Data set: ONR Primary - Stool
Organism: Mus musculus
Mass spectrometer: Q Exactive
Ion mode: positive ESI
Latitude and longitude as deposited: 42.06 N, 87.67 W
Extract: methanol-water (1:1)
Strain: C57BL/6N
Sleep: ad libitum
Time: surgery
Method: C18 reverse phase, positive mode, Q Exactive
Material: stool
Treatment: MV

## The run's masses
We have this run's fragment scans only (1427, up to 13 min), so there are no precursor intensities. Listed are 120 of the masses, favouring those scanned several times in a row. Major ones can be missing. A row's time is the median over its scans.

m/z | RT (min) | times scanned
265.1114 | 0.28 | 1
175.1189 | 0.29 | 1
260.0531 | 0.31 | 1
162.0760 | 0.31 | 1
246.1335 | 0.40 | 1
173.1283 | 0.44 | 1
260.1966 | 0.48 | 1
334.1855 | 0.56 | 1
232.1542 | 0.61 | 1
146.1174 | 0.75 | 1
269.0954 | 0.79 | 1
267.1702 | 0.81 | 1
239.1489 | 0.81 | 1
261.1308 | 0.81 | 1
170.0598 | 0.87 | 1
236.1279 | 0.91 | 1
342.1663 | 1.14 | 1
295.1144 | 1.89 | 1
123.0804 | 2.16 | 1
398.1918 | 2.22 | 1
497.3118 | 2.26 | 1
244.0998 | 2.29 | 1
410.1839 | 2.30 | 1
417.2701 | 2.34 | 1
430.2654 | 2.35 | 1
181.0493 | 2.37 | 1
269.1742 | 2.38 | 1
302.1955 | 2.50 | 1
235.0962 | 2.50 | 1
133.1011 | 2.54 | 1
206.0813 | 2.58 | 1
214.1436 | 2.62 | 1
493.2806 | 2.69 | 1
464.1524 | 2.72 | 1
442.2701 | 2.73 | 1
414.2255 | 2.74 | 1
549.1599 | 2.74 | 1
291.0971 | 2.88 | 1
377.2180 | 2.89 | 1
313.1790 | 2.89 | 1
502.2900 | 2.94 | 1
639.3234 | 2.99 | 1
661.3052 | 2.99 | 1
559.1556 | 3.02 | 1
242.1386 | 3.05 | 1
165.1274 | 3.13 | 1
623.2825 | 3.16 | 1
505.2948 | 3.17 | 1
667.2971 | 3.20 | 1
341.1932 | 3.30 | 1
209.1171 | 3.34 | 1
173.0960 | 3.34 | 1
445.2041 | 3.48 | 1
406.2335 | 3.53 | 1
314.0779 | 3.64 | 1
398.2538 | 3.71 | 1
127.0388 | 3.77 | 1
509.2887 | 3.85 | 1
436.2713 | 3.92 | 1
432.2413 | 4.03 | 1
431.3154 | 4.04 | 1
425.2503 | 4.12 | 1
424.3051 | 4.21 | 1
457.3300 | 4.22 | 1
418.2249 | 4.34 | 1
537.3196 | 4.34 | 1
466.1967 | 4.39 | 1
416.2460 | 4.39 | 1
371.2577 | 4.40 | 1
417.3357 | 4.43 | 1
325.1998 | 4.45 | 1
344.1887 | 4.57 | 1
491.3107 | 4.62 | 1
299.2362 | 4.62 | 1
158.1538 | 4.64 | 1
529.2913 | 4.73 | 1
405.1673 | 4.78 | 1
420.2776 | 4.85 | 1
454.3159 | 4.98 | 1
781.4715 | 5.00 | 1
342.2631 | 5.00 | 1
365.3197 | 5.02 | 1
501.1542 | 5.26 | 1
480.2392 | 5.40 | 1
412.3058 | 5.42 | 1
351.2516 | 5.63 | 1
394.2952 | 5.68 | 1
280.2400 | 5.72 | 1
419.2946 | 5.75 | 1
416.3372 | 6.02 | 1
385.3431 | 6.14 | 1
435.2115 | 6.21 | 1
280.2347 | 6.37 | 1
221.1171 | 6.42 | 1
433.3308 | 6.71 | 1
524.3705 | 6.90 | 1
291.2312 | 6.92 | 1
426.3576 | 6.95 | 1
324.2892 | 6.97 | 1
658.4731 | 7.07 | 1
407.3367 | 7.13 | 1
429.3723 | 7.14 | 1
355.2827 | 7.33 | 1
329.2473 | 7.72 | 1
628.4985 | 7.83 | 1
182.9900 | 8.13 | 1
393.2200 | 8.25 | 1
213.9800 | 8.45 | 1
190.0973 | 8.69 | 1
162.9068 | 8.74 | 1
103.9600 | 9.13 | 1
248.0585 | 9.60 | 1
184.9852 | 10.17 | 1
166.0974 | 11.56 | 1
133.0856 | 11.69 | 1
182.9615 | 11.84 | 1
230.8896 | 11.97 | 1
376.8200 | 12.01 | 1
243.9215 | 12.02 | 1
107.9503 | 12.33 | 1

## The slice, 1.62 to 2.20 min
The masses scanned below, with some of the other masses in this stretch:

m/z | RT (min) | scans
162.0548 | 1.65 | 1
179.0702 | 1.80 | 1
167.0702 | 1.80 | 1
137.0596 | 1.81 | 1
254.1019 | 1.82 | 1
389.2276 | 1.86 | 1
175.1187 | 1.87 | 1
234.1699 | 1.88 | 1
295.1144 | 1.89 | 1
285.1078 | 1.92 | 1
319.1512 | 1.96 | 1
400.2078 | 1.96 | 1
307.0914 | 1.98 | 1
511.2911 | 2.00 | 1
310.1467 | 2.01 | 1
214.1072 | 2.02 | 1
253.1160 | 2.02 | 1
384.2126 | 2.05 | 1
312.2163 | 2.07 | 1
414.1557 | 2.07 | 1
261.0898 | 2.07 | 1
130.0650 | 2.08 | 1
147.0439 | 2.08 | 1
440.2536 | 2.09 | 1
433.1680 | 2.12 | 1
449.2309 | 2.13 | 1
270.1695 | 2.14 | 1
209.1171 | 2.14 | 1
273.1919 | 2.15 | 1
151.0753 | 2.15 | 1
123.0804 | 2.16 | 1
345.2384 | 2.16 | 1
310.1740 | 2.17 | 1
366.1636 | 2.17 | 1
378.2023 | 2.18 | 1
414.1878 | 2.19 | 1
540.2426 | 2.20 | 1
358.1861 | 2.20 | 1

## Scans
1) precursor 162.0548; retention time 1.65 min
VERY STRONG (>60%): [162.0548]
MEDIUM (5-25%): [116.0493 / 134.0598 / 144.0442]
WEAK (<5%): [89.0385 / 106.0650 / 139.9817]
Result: Ion C9H8NO2+, likely [M+H]+ of C9H7NO2; structure open.
Peaks: 162.0548 C9H8NO2+ (precursor); 144.0442 C9H6NO+; 134.0598 C8H8NO+; 116.0493 C8H6N+; 106.0650 C7H8N+; 89.0385 C7H5+
Possible structures for C9H7NO2 [M+H]+ (probability): 0.06 Quinoline-4,8-diol, Oc1ccnc2c(O)cccc12; 0.05 quinoline-2,6-diol, Oc1ccc2nc(O)ccc2c1; 0.04 1,5-isoquinolinediol, O=c1[nH]ccc2c(O)cccc12; 0.04 4,6-Dihydroxyquinoline, O=c1cc[nH]c2ccc(O)cc12; 0.81 not listed

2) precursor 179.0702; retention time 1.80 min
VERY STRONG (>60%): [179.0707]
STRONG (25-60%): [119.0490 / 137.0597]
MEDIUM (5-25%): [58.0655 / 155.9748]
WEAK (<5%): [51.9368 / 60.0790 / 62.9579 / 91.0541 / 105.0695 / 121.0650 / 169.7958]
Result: The ion is C10H11O3+.
Peaks: 179.0707 C10H11O3+ (precursor); 137.0597 C8H9O2+; 121.0650 C8H9O+; 119.0490 C8H7O+; 105.0695 C8H9+; 91.0541 C7H7+
Possible structures for C10H12O4 [M+H-H2O]+ (probability): 0.28 4Hydroxy3MEthoxyPhenylPropionic acid, COc1cc(CCC(=O)O)ccc1O; 0.08 COc1ccc(CCC(=O)O)cc1O; 0.64 not listed

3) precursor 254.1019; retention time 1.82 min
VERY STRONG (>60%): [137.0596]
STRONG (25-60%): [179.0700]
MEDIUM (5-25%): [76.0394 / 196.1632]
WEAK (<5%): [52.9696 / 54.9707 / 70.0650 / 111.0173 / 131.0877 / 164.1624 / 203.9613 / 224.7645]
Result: Ion C12H16NO5+, likely [M+H]+ of C12H15NO5; structure open. Likely class: Carboxylic acids and derivatives.
Peaks: 179.0700 C10H11O3+; 137.0596 C8H9O2+; 76.0394 C2H6NO2+; 70.0650 C4H8N+
Possible structures for C12H15NO5 [M+H]+ (probability): 0.15 2-[3-(4-hydroxy-3-methoxyphenyl)propanoylamino]acetic acid, COc1cc(CCC(=O)NCC(=O)O)ccc1O (in silico); 0.85 not listed

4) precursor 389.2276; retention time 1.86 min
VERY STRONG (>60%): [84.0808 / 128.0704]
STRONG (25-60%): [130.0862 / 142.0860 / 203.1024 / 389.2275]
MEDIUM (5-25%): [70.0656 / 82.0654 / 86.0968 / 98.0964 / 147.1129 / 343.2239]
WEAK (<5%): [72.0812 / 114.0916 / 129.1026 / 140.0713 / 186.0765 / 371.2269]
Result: Ion C18H33N2O7+, likely [M+H]+ of C18H32N2O7; structure open. Likely class: Carboxylic acids and derivatives.
Peaks: 389.2275 C18H33N2O7+ (precursor); 343.2239 C17H31N2O5+; 203.1024 C8H15N2O4+; 147.1129 C6H15N2O2+; 142.0860 C7H12NO2+; 130.0862 C6H12NO2+; 128.0704 C6H10NO2+; 98.0964 C6H12N+; 86.0968 C5H12N+; 84.0808 C5H10N+; 82.0654 C5H8N+; 70.0656 C4H8N+

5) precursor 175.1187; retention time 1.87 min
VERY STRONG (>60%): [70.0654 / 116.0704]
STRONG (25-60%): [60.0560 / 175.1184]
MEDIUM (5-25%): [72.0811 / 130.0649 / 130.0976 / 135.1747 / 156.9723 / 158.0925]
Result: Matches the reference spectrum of Arginine. Formula C6H14N4O2, ion [M+H]+, structure N=C(N)NCCCC(N)C(=O)O. Class: Organic acids and derivatives > Carboxylic acids and derivatives.
Peaks: 175.1184 C6H15N4O2+ (precursor); 158.0925 C6H12N3O2+; 130.0976 C5H12N3O+; 116.0704 C5H10NO2+; 70.0654 C4H8N+

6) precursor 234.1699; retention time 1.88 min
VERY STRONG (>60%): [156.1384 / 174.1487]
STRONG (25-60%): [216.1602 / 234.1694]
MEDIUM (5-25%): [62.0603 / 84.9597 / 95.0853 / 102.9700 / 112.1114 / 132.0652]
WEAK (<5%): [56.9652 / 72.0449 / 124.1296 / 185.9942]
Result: Ion C11H24NO4+, likely [M+H]+ of C11H23NO4; structure open.
Peaks: 234.1694 C11H24NO4+ (precursor); 216.1602 C11H22NO3+; 174.1487 C9H20NO2+; 156.1384 C9H18NO+; 132.0652 C5H10NO3+; 112.1114 C7H14N+; 95.0853 C7H11+; 62.0603 C2H8NO+
Possible structures for C11H23NO4 [M+H]+ (probability): 0.10 CCCCCC(O)C(CC(=O)O)NCCO (in silico); 0.90 not listed

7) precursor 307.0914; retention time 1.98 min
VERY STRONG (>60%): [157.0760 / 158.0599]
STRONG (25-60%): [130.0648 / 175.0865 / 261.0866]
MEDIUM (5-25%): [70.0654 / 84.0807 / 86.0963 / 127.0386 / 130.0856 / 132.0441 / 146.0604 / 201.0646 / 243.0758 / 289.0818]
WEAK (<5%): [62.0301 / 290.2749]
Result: Ion C14H15N2O6+, likely [M+H]+ of C14H14N2O6; structure open.
Peaks: 289.0818 C14H13N2O5+; 261.0866 C13H13N2O4+; 243.0758 C13H11N2O3+; 175.0865 C10H11N2O+; 158.0599 C10H8NO+; 157.0760 C10H9N2+; 146.0604 C9H8NO+; 132.0441 C8H6NO+; 130.0648 C9H8N+; 127.0386 C6H7O3+; 84.0807 C5H10N+; 70.0654 C4H8N+

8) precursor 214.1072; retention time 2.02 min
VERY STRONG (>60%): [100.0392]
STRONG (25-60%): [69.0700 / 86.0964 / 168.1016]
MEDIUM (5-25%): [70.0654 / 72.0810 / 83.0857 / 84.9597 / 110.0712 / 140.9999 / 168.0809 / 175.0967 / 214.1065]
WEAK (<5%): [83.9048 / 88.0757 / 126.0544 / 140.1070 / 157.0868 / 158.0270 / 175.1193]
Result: Ion C10H16NO4+, likely [M+H]+ of C10H15NO4; structure open. Likely class: Carboxylic acids and derivatives.
Peaks: 214.1065 C10H16NO4+ (precursor); 175.0967 C8H15O4+; 168.1016 C9H14NO2+; 157.0868 C8H13O3+; 140.1070 C8H14NO+; 100.0392 C4H6NO2+; 88.0757 C4H10NO+; 86.0964 C5H12N+; 83.0857 C6H11+; 72.0810 C4H10N+; 70.0654 C4H8N+; 69.0700 C5H9+
Possible structures (probability): 0.09 2-(2,5-dihydroxypyrrol-1-yl)-3-methylpentanoic acid, CCC(C)C(C(=O)O)n1c(O)ccc1O as [M+H]+; 0.06 2-(3-carboxypropanoylamino)-3-methylpentanoic acid, CCC(C)C(NC(=O)CCC(=O)O)C(=O)O as [M+H-H2O]+; 0.85 not listed

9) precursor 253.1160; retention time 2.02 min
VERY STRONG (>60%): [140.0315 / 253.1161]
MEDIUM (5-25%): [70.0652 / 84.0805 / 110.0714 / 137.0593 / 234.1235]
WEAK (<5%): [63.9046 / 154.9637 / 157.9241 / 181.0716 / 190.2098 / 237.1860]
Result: Tentative composition C10H18N2NaO4+. Another ion of the same compound would help confirm this.
Peaks: 253.1161 C10H18N2NaO4+ (precursor); 140.0315 C4H7NNaO3+; 137.0593 C8H9O2+; 84.0805 C5H10N+; 70.0652 C4H8N+

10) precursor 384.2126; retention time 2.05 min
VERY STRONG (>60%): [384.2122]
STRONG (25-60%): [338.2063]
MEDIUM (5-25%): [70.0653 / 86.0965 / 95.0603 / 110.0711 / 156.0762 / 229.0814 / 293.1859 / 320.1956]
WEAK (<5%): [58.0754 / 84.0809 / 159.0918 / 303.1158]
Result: Ion C18H30N3O6+, likely [M+H]+ of C18H29N3O6; structure open.
Peaks: 384.2122 C18H30N3O6+ (precursor); 338.2063 C17H28N3O4+; 320.1956 C17H26N3O3+; 293.1859 C16H25N2O3+; 229.0814 C9H13N2O5+; 159.0918 C10H11N2+; 156.0762 C6H10N3O2+; 110.0711 C5H8N3+; 95.0603 C5H7N2+; 86.0965 C5H12N+; 84.0809 C5H10N+; 70.0653 C4H8N+
Possible structures for C18H29N3O6 [M+H]+ (probability): 0.12 O=C(O)CCCCCCCCCC(O)C(=O)NC(Cc1cnc[nH]1)C(=O)O (in silico); 0.03 O=C(CCCCCCCC(=O)OCCCO)NC(Cc1c[nH]cn1)C(=O)O (in silico); 0.85 not listed

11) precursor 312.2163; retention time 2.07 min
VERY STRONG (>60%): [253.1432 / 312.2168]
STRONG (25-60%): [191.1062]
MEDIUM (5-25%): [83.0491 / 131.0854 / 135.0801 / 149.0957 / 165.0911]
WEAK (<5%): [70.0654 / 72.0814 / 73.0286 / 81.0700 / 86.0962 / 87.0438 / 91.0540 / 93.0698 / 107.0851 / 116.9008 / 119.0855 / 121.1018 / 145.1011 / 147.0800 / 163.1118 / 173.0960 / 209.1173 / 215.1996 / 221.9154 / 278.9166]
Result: Ion C17H30NO4+, likely [M]+ of C17H30NO4; structure open.
Peaks: 312.2168 C17H30NO4+ (precursor); 253.1432 C14H21O4+; 209.1173 C12H17O3+; 165.0911 C10H13O2+; 149.0957 C10H13O+; 147.0800 C10H11O+; 145.1011 C11H13+; 135.0801 C9H11O+; 131.0854 C10H11+; 119.0855 C9H11+; 91.0540 C7H7+; 87.0438 C4H7O2+; 86.0962 C5H12N+; 83.0491 C5H7O+; 73.0286 C3H5O2+
Possible structures for C17H30NO4 [M]+ (probability): 0.11 C[N+](C)(C)CCOC(=O)CC1CCC(=O)C1CC=CCCO (in silico); 0.89 not listed

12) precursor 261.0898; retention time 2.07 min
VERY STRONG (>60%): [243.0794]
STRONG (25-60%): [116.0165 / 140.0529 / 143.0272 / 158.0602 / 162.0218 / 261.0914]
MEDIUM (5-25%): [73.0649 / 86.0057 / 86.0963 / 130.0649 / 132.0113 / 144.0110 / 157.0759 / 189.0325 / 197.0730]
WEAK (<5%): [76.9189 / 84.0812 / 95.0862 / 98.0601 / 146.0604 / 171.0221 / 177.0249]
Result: Ion C10H17N2O4S+, likely [M+H]+ of C10H16N2O4S; structure open. Likely class: Carboxylic acids and derivatives.
Peaks: 261.0914 C10H17N2O4S+ (precursor); 243.0794 C10H15N2O3S+; 189.0325 C6H9N2O3S+; 162.0218 C5H8NO3S+; 158.0602 C10H8NO+; 157.0759 C10H9N2+; 144.0110 C5H6NO2S+; 143.0272 C5H7N2OS+; 140.0529 C7H10NS+; 132.0113 C4H6NO2S+; 130.0649 C9H8N+; 116.0165 C4H6NOS+; 95.0862 C7H11+; 86.0963 C5H12N+; 86.0057 C3H4NS+; 73.0649 C4H9O+

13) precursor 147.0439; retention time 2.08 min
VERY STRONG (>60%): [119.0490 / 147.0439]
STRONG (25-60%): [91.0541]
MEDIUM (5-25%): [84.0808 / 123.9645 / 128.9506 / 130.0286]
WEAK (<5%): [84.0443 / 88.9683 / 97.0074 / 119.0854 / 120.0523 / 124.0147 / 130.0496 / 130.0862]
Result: The ion is C9H7O2+.
Peaks: 147.0439 C9H7O2+ (precursor); 119.0490 C8H7O+; 91.0541 C7H7+

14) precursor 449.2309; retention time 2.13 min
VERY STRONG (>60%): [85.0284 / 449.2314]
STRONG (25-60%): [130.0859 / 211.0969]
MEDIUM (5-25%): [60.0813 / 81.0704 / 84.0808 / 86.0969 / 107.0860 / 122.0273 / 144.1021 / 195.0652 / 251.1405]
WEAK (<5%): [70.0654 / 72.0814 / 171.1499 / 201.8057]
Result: Formula candidates: C20H37N2O7S+, score 0.59. Assuming C20H37N2O7S+: peaks explained: 211.0969 C11H15O4+, 195.0652 C10H11O4+, 171.1499 C9H19N2O+, 144.1021 C7H14NO2+, 130.0859 C6H12NO2+, 122.0273 C3H8NO2S+, 107.0860 C8H11+, 86.0969 C5H12N+, 85.0284 C4H5O2+, 84.0808 C5H10N+, 81.0704 C6H9+, 72.0814 C4H10N+, 70.0654 C4H8N+, 60.0813 C3H10N+.

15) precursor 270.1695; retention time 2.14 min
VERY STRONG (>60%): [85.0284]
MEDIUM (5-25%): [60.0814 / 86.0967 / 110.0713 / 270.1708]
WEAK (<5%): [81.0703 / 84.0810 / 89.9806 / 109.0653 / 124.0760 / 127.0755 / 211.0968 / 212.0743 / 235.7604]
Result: Fragments are those of a acylcarnitine. Mass fits CAR 7:2, C14H23NO4, as [M+H]+.
Peaks: 270.1708 C14H24NO4+ (precursor); 211.0968 C11H15O4+; 86.0967 C5H12N+; 85.0284 C4H5O2+; 60.0814 C3H10N+

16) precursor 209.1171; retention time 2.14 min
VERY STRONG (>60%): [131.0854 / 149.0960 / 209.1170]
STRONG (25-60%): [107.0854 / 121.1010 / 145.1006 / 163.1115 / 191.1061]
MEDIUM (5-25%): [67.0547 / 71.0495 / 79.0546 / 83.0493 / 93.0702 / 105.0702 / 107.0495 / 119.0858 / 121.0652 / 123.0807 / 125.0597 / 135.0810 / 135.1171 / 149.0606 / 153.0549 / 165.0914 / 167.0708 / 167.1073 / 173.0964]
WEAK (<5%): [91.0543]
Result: The ion is C12H17O3+.
Peaks: 209.1170 C12H17O3+ (precursor); 191.1061 C12H15O2+; 173.0964 C12H13O+; 167.1073 C10H15O2+; 167.0708 C9H11O3+; 165.0914 C10H13O2+; 163.1115 C11H15O+; 153.0549 C8H9O3+; 149.0960 C10H13O+; 149.0606 C9H9O2+; 145.1006 C11H13+; 135.1171 C10H15+; 135.0810 C9H11O+; 131.0854 C10H11+; 125.0597 C7H9O2+; 123.0807 C8H11O+; 121.1010 C9H13+; 121.0652 C8H9O+; 119.0858 C9H11+; 107.0854 C8H11+; 107.0495 C7H7O+; 105.0702 C8H9+; 93.0702 C7H9+; 91.0543 C7H7+; 83.0493 C5H7O+; 79.0546 C6H7+; 71.0495 C4H7O+; 67.0547 C5H7+

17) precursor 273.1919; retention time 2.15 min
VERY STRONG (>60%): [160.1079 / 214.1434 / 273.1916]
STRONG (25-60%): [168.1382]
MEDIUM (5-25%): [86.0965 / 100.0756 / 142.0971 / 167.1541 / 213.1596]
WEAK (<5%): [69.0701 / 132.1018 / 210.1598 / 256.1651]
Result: Ion C12H25N4O3+, likely [M+H]+ of C12H24N4O3; structure open. Likely class: Carboxylic acids and derivatives.
Peaks: 273.1916 C12H25N4O3+ (precursor); 256.1651 C12H22N3O3+; 214.1434 C11H20NO3+; 213.1596 C11H21N2O2+; 210.1598 C11H20N3O+; 168.1382 C10H18NO+; 167.1541 C10H19N2+; 160.1079 C6H14N3O2+; 142.0971 C6H12N3O+; 100.0756 C5H10NO+; 86.0965 C5H12N+
Possible structures for C12H24N4O3 [M+H]+ (probability): 0.18 CCC(C)C(NC(=O)CCCCNC(=N)N)C(=O)O (in silico); 0.04 CC(C)CC(NC(=O)CCCCNC(=N)N)C(=O)O (in silico); 0.78 not listed

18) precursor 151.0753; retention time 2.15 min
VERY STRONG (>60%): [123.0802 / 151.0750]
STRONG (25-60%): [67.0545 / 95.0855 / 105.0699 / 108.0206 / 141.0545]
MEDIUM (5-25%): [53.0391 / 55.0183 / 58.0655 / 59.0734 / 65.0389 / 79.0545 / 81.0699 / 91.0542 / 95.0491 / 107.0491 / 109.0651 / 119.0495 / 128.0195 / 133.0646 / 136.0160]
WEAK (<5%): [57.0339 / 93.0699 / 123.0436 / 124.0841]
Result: The ion is C9H11O2+.
Peaks: 151.0750 C9H11O2+ (precursor); 133.0646 C9H9O+; 123.0802 C8H11O+; 123.0436 C7H7O2+; 119.0495 C8H7O+; 109.0651 C7H9O+; 108.0206 C6H4O2+•; 107.0491 C7H7O+; 105.0699 C8H9+; 95.0855 C7H11+; 95.0491 C6H7O+; 93.0699 C7H9+; 91.0542 C7H7+; 81.0699 C6H9+; 79.0545 C6H7+; 67.0545 C5H7+; 65.0389 C5H5+; 57.0339 C3H5O+; 55.0183 C3H3O+; 53.0391 C4H5+

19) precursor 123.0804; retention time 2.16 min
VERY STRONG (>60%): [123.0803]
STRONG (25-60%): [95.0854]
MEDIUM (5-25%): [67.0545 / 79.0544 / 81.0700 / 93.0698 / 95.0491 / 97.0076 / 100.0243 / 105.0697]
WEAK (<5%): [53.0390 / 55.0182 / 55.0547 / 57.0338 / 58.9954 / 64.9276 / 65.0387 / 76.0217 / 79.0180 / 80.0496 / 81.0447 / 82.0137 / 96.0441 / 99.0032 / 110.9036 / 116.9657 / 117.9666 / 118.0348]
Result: The ion is C8H11O+.
Peaks: 123.0803 C8H11O+ (precursor); 105.0697 C8H9+; 95.0854 C7H11+; 95.0491 C6H7O+; 93.0698 C7H9+; 81.0700 C6H9+; 79.0544 C6H7+; 79.0180 C5H3O+; 67.0545 C5H7+; 65.0387 C5H5+; 57.0338 C3H5O+; 55.0547 C4H7+; 55.0182 C3H3O+; 53.0390 C4H5+

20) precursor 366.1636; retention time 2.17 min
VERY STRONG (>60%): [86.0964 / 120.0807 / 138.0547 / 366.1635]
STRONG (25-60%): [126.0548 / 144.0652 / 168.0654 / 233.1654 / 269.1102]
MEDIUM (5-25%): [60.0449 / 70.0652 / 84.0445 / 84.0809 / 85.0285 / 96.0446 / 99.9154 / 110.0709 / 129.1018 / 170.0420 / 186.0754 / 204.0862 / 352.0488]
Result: Small ions: 168.0654 C8H10NO3+, 144.0652 C6H10NO3+, 138.0547 C7H8NO2+, 126.0548 C6H8NO2+, 120.0807 C8H10N+, 110.0709 C5H8N3+, 96.0446 C5H6NO+, 86.0964 C5H12N+, 85.0285 C4H5O2+, 84.0809 C5H10N+, 84.0445 C4H6NO+, 70.0652 C4H8N+, 60.0449 C2H6NO+. Often a marker: 120.0807 (phenylalanine immonium), 86.0964 (leucine or isoleucine immonium); isomers are possible.

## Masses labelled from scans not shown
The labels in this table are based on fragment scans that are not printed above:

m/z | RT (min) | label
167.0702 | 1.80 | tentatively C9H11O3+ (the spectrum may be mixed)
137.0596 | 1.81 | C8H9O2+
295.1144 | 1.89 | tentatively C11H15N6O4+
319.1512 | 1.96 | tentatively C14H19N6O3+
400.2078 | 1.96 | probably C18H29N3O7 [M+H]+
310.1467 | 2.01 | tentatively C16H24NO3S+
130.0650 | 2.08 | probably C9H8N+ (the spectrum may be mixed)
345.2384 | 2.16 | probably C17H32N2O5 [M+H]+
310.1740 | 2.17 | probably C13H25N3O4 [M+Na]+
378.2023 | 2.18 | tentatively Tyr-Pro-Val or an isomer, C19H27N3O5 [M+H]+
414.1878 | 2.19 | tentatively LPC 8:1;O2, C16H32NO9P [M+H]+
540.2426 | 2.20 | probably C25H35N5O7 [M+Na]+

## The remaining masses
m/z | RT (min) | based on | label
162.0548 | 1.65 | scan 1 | probably C9H7NO2 [M+H]+
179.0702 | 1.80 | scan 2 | C10H11O3+
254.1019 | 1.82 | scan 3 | probably C12H15NO5 [M+H]+
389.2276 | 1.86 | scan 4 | probably C18H32N2O7 [M+H]+
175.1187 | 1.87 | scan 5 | putatively Arginine, C6H14N4O2 [M+H]+
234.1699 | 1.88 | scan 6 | probably C11H23NO4 [M+H]+
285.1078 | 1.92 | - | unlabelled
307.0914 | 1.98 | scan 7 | probably C14H14N2O6 [M+H]+
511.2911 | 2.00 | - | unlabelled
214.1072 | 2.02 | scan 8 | probably C10H15NO4 [M+H]+
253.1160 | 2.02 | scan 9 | tentatively C10H18N2NaO4+
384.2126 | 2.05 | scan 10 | probably C18H29N3O6 [M+H]+
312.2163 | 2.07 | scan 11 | probably C17H30NO4 [M]+
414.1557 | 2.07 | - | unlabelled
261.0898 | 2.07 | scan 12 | probably C10H16N2O4S [M+H]+
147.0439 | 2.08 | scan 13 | C9H7O2+
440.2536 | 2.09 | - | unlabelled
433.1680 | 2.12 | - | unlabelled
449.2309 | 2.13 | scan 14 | unlabelled
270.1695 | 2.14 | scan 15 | CAR 7:2, C14H23NO4 [M+H]+
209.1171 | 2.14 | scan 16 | C12H17O3+
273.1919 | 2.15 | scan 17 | probably C12H24N4O3 [M+H]+
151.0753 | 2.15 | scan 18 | C9H11O2+
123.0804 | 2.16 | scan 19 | C8H11O+
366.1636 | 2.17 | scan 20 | unlabelled
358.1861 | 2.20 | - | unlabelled